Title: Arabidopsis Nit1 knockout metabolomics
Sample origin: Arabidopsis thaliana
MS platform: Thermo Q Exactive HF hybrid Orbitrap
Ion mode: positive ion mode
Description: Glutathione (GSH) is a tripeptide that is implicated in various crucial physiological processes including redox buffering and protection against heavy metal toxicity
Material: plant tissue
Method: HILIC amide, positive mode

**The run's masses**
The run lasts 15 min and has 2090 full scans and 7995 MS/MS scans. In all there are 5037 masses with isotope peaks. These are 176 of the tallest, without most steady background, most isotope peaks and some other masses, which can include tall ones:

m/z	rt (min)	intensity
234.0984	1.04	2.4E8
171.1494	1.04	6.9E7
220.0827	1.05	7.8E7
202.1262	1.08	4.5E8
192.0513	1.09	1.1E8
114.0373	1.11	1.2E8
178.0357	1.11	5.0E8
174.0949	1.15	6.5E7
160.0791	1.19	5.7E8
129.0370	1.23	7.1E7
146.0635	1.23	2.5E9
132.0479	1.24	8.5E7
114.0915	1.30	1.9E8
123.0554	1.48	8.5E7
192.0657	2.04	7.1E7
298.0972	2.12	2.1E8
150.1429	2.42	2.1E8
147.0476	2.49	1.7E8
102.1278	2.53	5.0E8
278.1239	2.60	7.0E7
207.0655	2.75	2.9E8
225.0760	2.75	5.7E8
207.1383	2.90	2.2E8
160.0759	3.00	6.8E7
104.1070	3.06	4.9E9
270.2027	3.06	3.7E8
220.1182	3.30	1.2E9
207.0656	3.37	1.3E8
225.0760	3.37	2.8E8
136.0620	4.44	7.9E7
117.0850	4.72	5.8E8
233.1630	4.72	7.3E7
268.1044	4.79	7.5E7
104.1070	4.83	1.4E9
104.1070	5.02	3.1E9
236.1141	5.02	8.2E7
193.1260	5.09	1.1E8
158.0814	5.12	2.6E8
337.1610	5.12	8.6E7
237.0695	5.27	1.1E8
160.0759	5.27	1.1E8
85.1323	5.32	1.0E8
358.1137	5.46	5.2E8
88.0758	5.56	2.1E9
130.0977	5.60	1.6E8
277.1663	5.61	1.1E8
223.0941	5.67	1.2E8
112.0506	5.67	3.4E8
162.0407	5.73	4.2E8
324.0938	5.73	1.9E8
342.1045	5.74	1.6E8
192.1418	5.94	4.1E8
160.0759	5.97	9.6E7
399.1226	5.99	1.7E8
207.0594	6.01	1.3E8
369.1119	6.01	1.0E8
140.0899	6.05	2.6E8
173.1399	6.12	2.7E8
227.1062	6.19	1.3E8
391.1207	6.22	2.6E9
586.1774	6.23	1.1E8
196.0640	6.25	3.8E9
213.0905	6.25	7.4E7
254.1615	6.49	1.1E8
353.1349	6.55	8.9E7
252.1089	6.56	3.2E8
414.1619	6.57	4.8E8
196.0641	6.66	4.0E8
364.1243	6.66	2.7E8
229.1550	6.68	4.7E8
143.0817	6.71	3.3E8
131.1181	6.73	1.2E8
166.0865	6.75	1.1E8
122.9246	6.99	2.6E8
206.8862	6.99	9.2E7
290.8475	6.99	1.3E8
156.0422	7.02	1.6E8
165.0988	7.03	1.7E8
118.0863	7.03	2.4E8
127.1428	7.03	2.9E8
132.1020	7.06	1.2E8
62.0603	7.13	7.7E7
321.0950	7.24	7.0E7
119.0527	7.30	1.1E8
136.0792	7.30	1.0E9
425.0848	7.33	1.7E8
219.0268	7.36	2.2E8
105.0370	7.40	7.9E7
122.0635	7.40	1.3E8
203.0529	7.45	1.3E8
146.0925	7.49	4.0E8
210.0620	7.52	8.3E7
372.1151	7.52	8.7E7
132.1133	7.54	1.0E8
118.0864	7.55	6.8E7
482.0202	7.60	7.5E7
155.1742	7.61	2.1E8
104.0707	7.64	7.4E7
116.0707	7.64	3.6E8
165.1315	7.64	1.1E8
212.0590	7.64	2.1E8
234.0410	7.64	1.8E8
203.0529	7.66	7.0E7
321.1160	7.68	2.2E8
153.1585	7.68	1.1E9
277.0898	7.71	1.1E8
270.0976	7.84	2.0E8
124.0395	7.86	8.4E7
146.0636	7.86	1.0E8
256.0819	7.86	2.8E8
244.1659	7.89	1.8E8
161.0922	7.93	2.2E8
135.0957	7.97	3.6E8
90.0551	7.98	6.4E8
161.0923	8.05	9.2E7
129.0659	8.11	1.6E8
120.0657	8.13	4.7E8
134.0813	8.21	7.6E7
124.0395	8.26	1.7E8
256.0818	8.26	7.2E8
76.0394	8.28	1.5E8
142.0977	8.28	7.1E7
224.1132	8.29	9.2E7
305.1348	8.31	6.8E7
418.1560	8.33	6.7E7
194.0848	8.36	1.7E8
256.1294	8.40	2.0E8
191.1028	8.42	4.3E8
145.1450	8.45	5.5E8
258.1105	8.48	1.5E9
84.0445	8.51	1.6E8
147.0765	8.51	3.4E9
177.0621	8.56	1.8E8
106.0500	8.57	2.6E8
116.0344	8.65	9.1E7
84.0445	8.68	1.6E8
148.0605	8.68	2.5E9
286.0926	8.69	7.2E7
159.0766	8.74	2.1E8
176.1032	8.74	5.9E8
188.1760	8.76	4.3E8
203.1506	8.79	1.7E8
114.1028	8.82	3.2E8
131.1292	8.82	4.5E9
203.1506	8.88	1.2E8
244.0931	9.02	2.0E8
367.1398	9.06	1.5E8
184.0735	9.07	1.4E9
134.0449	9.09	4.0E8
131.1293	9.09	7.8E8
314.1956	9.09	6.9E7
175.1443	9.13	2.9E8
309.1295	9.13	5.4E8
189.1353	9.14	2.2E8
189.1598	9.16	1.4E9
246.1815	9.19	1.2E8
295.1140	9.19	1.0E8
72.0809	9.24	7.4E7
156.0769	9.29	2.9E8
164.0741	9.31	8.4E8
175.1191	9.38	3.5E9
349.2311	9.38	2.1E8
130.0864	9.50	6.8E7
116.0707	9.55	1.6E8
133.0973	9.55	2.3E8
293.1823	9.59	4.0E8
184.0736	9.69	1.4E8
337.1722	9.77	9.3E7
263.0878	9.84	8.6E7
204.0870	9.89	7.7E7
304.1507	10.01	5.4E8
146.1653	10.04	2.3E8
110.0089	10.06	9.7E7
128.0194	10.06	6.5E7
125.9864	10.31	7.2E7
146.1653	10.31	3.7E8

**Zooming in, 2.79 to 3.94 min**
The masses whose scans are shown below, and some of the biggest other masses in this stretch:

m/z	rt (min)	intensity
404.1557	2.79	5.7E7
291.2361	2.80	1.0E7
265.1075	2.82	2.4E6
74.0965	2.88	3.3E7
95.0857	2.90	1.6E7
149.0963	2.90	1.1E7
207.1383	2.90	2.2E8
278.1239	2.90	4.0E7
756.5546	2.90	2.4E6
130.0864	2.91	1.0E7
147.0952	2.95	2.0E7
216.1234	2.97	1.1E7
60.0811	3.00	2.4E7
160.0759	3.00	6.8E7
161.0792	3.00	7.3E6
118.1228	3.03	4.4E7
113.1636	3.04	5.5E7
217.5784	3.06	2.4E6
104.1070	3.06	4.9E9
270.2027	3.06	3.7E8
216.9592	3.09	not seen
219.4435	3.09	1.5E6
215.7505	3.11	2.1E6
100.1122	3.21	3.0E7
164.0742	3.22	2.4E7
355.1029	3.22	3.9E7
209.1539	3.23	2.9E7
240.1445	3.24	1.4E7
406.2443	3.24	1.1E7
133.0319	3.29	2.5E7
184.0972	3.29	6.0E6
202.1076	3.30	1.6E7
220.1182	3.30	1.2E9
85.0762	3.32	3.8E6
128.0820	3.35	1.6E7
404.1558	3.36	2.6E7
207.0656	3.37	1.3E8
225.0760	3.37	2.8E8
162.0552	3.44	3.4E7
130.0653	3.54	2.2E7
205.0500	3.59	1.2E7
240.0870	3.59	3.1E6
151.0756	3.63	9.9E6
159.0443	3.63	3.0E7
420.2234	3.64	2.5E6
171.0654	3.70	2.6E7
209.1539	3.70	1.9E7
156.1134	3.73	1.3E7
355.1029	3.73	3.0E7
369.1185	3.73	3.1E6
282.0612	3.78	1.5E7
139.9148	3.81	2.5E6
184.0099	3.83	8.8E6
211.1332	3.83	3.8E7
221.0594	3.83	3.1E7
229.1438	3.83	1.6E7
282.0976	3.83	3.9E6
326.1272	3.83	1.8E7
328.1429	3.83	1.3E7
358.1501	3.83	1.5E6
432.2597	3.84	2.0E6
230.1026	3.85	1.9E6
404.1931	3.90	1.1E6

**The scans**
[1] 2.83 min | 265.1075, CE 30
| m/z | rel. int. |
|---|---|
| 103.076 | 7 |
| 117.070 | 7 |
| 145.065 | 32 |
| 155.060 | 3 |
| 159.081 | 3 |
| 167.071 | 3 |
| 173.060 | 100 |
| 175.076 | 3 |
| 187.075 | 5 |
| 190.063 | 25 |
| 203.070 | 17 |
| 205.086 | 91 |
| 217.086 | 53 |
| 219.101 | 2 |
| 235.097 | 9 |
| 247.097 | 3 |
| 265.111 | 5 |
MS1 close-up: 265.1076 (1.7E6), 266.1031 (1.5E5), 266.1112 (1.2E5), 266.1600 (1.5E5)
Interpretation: Fragments: 235.097 C13H15O4+, 217.086 C13H13O3+, 205.086 C12H13O3+, 203.070 C12H11O3+, 173.060 C11H9O2+, 145.065 C10H9O+. Ion formula C14H17O5+; adduct and structure open. Estimated probability 1.00.

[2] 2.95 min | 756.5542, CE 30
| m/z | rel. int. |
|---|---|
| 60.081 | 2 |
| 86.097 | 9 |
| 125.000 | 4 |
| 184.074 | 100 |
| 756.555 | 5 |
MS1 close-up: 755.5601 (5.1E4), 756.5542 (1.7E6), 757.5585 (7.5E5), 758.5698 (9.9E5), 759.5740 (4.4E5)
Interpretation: Ion C42H79NO8P+, likely [M+H]+ of C42H78NO8P; structure open. Estimated probability 0.93. Class: Glycerophospholipids.

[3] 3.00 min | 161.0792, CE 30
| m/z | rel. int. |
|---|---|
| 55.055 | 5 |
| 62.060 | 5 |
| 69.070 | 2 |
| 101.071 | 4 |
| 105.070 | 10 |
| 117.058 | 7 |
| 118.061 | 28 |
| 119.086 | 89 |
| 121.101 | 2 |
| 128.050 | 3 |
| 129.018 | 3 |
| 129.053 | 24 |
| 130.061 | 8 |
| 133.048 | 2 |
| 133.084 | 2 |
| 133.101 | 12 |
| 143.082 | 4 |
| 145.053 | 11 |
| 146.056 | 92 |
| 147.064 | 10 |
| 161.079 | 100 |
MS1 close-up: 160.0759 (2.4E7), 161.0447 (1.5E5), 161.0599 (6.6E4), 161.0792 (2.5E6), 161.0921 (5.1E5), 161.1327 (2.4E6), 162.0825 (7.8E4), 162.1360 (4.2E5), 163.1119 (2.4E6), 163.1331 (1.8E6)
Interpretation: Ion formula C10H10NO+; adduct and structure open. The selected precursor is its M+1 isotope peak. The spectrum may be mixed.

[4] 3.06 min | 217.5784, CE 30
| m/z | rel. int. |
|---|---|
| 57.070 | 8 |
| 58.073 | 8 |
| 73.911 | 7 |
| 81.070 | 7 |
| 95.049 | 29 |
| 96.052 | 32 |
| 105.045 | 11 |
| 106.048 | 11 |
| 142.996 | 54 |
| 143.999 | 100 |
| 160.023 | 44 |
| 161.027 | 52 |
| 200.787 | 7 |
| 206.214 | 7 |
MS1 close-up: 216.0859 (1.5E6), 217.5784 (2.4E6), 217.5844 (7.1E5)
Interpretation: No confident formula. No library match.

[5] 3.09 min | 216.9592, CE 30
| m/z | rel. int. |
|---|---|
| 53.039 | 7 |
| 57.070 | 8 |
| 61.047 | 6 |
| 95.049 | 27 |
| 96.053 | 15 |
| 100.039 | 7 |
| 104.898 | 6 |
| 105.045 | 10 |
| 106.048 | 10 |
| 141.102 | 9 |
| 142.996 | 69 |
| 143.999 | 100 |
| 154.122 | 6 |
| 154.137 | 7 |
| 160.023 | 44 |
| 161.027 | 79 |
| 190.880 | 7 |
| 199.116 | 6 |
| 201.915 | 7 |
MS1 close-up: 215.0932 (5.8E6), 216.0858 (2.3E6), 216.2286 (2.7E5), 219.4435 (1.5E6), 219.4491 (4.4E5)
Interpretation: No confident formula. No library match.

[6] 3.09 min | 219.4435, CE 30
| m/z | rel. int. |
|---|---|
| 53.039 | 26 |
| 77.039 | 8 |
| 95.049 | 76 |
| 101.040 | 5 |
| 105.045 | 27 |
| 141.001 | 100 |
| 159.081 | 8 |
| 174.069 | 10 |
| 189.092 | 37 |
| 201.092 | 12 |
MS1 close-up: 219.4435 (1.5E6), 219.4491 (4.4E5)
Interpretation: No confident formula. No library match.

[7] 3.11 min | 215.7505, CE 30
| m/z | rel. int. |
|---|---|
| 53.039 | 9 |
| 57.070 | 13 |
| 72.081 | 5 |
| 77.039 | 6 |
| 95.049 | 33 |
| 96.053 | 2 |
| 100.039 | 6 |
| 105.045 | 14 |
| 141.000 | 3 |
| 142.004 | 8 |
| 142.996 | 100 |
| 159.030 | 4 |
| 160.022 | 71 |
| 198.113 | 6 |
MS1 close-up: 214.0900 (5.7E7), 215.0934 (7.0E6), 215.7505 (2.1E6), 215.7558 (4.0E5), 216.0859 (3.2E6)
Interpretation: No confident formula. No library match. The spectrum may be mixed.

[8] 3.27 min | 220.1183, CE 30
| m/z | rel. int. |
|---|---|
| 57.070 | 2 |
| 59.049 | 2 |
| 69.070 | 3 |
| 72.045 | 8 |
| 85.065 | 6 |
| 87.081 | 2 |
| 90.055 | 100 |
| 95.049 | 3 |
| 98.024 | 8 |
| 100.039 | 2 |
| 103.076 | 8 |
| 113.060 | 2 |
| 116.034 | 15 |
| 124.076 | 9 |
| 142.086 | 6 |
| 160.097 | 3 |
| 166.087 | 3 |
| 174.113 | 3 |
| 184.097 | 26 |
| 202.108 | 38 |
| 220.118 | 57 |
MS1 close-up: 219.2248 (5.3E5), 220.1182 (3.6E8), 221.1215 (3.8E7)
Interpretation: Peaks explained: 202.108 C9H16NO4+, 184.097 C9H14NO3+, 124.076 C7H10NO+, 116.034 C4H6NO3+, 103.076 C5H11O2+, 90.055 C3H8NO2+. [M+H]+ of pantothenic acid (C9H17NO5); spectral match. CC(C)(CO)C(O)C(=O)NCCC(=O)O. Class: Organic oxygen compounds > Organooxygen compounds.

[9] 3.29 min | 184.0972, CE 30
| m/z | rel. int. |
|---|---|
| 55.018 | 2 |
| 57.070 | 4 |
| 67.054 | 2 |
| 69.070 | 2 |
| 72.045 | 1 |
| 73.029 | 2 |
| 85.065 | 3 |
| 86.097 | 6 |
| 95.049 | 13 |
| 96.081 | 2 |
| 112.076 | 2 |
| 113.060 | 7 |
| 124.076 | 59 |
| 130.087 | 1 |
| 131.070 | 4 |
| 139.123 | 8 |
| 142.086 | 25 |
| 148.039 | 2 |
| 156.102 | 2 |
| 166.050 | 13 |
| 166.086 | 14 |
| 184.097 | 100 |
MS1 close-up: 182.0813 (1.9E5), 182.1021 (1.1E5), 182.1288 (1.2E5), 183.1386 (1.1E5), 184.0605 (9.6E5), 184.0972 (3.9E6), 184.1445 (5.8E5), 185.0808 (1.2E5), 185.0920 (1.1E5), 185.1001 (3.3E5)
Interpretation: Comes out with scan 8, and together they fit one molecule, C9H17NO5, as [M+H]+ there and [M+H-2H2O]+ here. That would make the ion C9H14NO3+.

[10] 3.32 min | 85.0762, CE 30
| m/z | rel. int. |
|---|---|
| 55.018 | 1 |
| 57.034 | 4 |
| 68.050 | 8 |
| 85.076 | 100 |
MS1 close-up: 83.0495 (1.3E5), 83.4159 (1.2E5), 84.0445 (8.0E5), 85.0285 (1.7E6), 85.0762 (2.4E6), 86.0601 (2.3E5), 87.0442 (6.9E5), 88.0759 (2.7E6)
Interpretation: Ion C4H9N2+, likely [M+H]+ of C4H8N2; structure open. Estimated probability 0.98.

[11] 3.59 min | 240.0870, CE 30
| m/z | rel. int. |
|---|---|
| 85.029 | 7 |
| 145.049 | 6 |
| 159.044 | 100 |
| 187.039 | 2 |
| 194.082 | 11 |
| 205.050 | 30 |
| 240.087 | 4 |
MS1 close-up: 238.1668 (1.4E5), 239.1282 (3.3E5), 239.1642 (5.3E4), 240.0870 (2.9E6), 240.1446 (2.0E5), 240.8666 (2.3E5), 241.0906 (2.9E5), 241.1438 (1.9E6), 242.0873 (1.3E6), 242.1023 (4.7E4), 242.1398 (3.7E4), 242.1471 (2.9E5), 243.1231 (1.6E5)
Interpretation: Fragment formulas: 205.050 C11H9O4+, 194.082 C10H12NO3+, 159.044 C10H7O2+, 145.049 C6H9O4+, 85.029 C4H5O2+. Ion formula C11H14NO5+; adduct and structure open. Estimated probability 1.00.
Structure candidates for C11H10O5 [M+NH4]+, most likely first:
- 2-Succinylbenzoate, O=C(O)CCC(=O)c1ccccc1C(=O)O: 0.41
- other: 0.59

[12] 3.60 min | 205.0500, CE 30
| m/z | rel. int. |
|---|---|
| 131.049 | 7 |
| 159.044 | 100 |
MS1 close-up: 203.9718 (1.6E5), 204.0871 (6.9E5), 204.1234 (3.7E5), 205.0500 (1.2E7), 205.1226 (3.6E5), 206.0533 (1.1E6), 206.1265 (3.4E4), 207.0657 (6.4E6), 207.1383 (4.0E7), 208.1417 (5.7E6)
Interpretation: Ion formula C11H9O4+; adduct and structure open. Estimated probability 1.00.

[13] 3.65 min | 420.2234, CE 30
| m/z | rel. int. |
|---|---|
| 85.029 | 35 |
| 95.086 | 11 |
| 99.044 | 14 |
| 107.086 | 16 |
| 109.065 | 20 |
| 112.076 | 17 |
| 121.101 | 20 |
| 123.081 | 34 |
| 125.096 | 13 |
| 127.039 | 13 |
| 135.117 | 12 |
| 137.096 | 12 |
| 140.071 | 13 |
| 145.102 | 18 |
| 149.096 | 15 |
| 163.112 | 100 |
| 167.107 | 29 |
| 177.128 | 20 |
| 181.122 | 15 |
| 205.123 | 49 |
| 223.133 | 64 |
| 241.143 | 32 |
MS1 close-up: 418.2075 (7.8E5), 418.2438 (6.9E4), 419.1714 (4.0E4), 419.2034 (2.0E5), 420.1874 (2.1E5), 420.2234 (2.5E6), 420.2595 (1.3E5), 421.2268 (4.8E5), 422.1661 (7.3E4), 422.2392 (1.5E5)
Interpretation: Fragment formulas: 241.143 C13H21O4+, 223.133 C13H19O3+, 205.123 C13H17O2+, 163.112 C11H15O+, 123.081 C8H11O+, 85.029 C4H5O2+. Ion formula C19H34NO9+; adduct and structure open. Estimated probability 1.00.

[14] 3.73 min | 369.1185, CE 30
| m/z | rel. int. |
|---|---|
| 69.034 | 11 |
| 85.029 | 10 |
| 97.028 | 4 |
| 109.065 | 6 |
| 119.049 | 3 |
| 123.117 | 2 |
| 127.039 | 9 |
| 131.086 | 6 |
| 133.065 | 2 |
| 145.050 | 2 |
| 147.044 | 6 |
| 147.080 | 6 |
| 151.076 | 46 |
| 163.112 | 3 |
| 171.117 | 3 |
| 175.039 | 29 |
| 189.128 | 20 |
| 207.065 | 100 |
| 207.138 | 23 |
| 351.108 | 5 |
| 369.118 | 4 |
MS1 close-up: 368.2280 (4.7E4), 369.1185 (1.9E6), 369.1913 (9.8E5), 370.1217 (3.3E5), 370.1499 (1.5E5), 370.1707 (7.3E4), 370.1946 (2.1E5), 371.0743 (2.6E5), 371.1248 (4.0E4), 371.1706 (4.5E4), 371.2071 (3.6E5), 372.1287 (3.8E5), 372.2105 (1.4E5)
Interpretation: Losses from the precursor: C6H10O5 to 207.065. Assigned product ions: 207.065 C11H11O4+, 151.076 C9H11O2+. [M+H-H2O]+ of C17H22O10; a weak lead is Sinapoylhexoside, COc1cc(C=CC(=O)OC2OC(CO)C(O)C(O)C2O)cc(OC)c1O or something close to it. Estimated probability 0.62. Class: Cinnamic acids and derivatives.
Structure candidates for C17H22O10 [M+H-H2O]+, most likely first:
- Sinapoylhexoside, COc1cc(C=CC(=O)OC2OC(CO)C(O)C(O)C2O)cc(OC)c1O: 0.27
- COc1cc(C=CC(=O)OC(C=O)C(O)C(O)C(O)CO)cc(OC)c1O: 0.07
- COc1cc(C=CC(=O)OC2C(O)OC(CO)C(O)C2O)cc(OC)c1O (in silico): 0.03
- other: 0.63

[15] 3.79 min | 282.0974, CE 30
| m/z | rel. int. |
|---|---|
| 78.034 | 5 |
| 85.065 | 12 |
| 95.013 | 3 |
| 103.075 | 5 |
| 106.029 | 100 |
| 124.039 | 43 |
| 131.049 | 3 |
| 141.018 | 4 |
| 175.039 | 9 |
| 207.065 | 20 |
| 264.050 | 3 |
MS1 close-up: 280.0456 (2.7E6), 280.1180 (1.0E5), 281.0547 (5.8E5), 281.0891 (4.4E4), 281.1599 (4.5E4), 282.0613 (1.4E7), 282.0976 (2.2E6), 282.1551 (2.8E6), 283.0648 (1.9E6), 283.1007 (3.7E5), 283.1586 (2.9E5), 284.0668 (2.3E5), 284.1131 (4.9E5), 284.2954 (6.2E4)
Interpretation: [M+H]+ of C13H15NO6; a weak lead is COc1cc(C=CC(=O)NCC(=O)O)cc(OC)c1O or something close to it. Estimated probability 0.51. The spectrum may be mixed.
Structure candidates for C13H15NO6 [M+H]+, most likely first:
- COc1cc(C=CC(=O)NCC(=O)O)cc(OC)c1O: 0.41
- COc1cc(C=CC(=O)O)cc(OC)c1OC(=O)CN (in silico): 0.07
- other: 0.52

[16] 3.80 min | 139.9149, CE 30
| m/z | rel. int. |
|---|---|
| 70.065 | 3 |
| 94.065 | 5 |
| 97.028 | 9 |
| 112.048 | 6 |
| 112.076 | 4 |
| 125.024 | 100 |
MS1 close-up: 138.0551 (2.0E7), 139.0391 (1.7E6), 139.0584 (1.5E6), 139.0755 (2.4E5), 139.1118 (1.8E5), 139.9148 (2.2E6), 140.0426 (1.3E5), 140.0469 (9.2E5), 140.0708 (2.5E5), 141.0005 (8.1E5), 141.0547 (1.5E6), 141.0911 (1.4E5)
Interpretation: No confident formula. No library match.

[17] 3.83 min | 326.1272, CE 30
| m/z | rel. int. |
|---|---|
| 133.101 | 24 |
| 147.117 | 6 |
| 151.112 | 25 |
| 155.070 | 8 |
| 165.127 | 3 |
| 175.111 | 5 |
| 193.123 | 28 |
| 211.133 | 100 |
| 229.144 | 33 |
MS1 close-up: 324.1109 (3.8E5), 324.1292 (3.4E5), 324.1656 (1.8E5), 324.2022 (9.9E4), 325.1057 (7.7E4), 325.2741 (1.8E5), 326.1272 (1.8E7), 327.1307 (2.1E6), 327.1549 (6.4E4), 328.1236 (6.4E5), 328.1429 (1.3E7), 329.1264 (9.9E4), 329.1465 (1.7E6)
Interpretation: Ion C12H24NO7S+, likely [M+NH4]+ of C12H20O7S; structure open. Much of the strong signal is not assigned to this ion.

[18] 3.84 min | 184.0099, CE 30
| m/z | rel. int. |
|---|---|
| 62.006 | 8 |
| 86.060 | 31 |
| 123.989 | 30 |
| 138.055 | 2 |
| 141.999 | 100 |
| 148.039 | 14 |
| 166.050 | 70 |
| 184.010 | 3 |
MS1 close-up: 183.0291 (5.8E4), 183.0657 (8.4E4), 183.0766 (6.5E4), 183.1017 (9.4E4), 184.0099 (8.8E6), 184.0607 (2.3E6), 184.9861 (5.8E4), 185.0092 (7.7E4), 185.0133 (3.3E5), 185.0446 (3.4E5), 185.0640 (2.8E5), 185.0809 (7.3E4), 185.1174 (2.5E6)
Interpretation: Losses from the precursor: C2H2O to 141.999, C2H4O2 to 123.989. Ion C4H10NO3S2+, likely [M+H]+ of C4H9NO3S2; structure open. Estimated probability 0.89.
Structure candidates for C4H9NO3S2 [M+H]+, most likely first:
- CC(=O)NCCS(=O)(O)=S (in silico): 0.22
- other: 0.78

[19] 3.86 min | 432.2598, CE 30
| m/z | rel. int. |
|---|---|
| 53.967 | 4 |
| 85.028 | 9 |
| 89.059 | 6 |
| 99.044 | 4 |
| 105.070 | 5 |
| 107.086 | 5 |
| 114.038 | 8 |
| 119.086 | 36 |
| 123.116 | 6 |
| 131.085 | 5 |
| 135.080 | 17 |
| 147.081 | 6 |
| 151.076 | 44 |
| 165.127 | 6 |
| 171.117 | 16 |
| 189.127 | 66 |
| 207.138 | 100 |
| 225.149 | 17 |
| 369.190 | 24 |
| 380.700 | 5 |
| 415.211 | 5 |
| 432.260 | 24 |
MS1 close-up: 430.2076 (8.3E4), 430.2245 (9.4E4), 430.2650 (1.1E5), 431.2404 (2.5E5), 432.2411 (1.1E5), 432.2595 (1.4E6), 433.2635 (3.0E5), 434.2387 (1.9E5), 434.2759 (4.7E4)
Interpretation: By mass alone: 171.117 C13H15+, 151.076 C9H11O2+, 135.080 C9H11O+, 119.086 C9H11+, 85.028 C4H5O2+. Tentative formulas, best first: C21H38NO8+, score 0.84. If right, neutral C21H34O8, [M+NH4]+. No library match.

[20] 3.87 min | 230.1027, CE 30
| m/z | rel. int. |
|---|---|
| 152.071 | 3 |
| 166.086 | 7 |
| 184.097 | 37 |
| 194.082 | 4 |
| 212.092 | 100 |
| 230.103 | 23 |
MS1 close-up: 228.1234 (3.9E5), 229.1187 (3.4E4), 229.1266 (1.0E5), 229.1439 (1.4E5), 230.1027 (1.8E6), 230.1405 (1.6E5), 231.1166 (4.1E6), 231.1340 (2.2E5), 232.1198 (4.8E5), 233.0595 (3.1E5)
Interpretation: Losses from the precursor: H2O to 212.092, CH2O2 to 184.097. [M+H]+ of C10H15NO5, probably 1-(4-carboxybutanoyl)pyrrolidine-2-carboxylic acid, O=C(O)CCCC(=O)N1CCCC1C(=O)O. Estimated probability 0.70.
Structure candidates for C10H15NO5 [M+H]+, most likely first:
- 1-(4-carboxybutanoyl)pyrrolidine-2-carboxylic acid, O=C(O)CCCC(=O)N1CCCC1C(=O)O: 0.70
- 1-[(3R)-3-carboxybutanoyl]pyrrolidine-2-carboxylic acid, CC(CC(=O)N1CCCC1C(=O)O)C(=O)O: 0.03
- other: 0.27

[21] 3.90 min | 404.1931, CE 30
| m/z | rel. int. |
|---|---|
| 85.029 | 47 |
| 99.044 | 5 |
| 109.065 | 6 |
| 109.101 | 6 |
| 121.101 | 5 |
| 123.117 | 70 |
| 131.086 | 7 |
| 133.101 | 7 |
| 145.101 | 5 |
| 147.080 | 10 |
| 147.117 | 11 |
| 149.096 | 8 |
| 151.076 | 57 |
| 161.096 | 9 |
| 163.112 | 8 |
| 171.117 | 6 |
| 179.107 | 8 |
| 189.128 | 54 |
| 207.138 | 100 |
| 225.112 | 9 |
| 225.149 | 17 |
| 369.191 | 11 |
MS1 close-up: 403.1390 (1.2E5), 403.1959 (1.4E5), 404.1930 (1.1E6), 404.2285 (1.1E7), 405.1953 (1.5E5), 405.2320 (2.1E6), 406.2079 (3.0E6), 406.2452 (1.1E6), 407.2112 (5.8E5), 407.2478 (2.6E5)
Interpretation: Ion C18H30NO9+, likely [M+NH4]+ of C18H26O9; structure open. Estimated probability 0.83. The spectrum may be mixed.

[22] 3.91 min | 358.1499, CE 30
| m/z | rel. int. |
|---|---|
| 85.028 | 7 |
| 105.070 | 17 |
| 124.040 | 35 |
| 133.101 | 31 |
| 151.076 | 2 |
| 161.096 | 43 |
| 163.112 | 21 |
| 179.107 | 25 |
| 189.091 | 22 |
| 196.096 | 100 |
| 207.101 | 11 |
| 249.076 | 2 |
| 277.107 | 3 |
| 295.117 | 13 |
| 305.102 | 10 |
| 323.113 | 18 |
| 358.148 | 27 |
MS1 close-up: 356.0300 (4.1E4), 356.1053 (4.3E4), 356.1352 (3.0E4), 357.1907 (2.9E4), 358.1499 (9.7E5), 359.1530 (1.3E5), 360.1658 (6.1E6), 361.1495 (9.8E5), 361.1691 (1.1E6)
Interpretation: Losses from the precursor: H2O + NH3 to 323.113, C6H10O5 to 196.096. By mass alone: 163.112 C11H15O+, 133.101 C10H13+, 124.040 C6H6NO2+, 105.070 C8H9+, 85.028 C4H5O2+. No confident formula. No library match.

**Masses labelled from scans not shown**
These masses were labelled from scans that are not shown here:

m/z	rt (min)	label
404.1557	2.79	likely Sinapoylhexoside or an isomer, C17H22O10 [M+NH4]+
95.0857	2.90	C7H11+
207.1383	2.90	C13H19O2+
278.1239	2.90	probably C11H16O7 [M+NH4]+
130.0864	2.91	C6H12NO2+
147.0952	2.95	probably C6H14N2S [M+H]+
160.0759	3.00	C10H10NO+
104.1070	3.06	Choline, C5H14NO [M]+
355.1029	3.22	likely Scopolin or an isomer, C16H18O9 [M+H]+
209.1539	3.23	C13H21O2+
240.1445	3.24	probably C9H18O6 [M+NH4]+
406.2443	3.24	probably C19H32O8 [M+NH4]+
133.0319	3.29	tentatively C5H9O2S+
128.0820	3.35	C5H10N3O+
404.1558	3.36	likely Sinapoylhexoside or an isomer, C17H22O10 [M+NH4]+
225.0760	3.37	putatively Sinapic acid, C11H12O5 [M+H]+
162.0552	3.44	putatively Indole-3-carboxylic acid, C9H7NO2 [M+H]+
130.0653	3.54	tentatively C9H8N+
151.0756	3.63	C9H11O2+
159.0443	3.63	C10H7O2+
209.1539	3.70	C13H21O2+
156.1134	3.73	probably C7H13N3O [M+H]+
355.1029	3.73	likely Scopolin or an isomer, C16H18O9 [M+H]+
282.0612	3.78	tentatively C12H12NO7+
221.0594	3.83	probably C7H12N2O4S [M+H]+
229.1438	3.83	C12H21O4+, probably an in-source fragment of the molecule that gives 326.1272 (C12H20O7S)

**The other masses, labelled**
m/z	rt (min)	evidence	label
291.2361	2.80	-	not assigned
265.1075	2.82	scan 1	C14H17O5+
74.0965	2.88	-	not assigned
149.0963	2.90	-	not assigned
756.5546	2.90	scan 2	probably C42H78NO8P [M+H]+
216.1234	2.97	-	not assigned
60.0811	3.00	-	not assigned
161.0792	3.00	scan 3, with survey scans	probably an isotope peak of 160.0759
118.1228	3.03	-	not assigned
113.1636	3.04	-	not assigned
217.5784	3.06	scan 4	not assigned
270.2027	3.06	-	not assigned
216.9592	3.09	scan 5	not assigned
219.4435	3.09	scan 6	not assigned
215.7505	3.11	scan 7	not assigned
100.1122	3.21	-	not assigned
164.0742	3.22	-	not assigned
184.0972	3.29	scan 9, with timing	probably [M+H-2H2O]+ of the molecule that gives 220.1182 (putatively pantothenic acid)
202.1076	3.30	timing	probably [M+H-H2O]+ of the molecule that gives 220.1182 (putatively pantothenic acid)
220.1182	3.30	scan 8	putatively pantothenic acid, C9H17NO5 [M+H]+
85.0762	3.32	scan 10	probably C4H8N2 [M+H]+
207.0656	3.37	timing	probably [M+H-H2O]+ of the molecule that gives 225.0760 (putatively Sinapic acid)
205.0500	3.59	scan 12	C11H9O4+
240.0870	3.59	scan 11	C11H14NO5+
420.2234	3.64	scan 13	C19H34NO9+
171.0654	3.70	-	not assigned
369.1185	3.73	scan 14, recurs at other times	tentatively Sinapoylhexoside or an isomer, C17H22O10 [M+H-H2O]+ (perhaps background, or a peak's tail)
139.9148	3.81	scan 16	not assigned
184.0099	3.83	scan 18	probably C4H9NO3S2 [M+H]+
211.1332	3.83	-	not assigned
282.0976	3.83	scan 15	tentatively COc1cc(C=CC(=O)NCC(=O)O)cc(OC)c1O or an isomer, C13H15NO6 [M+H]+ (the spectrum may be mixed)
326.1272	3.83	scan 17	probably C12H20O7S [M+NH4]+ (the spectrum may be mixed)
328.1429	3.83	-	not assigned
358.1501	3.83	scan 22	not assigned
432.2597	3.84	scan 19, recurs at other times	not assigned (perhaps background, or a peak's tail)
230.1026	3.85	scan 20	likely 1-(4-carboxybutanoyl)pyrrolidine-2-carboxylic acid, C10H15NO5 [M+H]+
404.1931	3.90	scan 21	probably C18H26O9 [M+NH4]+ (the spectrum may be mixed)

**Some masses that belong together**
- At 3.30 min, 3 masses probably come from one molecule, putatively pantothenic acid (C9H17NO5): 220.1182 [M+H]+, 202.1076 [M+H-H2O]+ and 184.0972 [M+H-2H2O]+.
- At 3.37 min, 2 masses probably come from one molecule, putatively Sinapic acid (C11H12O5): 225.0760 [M+H]+ and 207.0656 [M+H-H2O]+.
- At 3.83 min, 2 masses probably come from one molecule, C12H20O7S: 326.1272 [M+NH4]+ and 229.1438 fragment.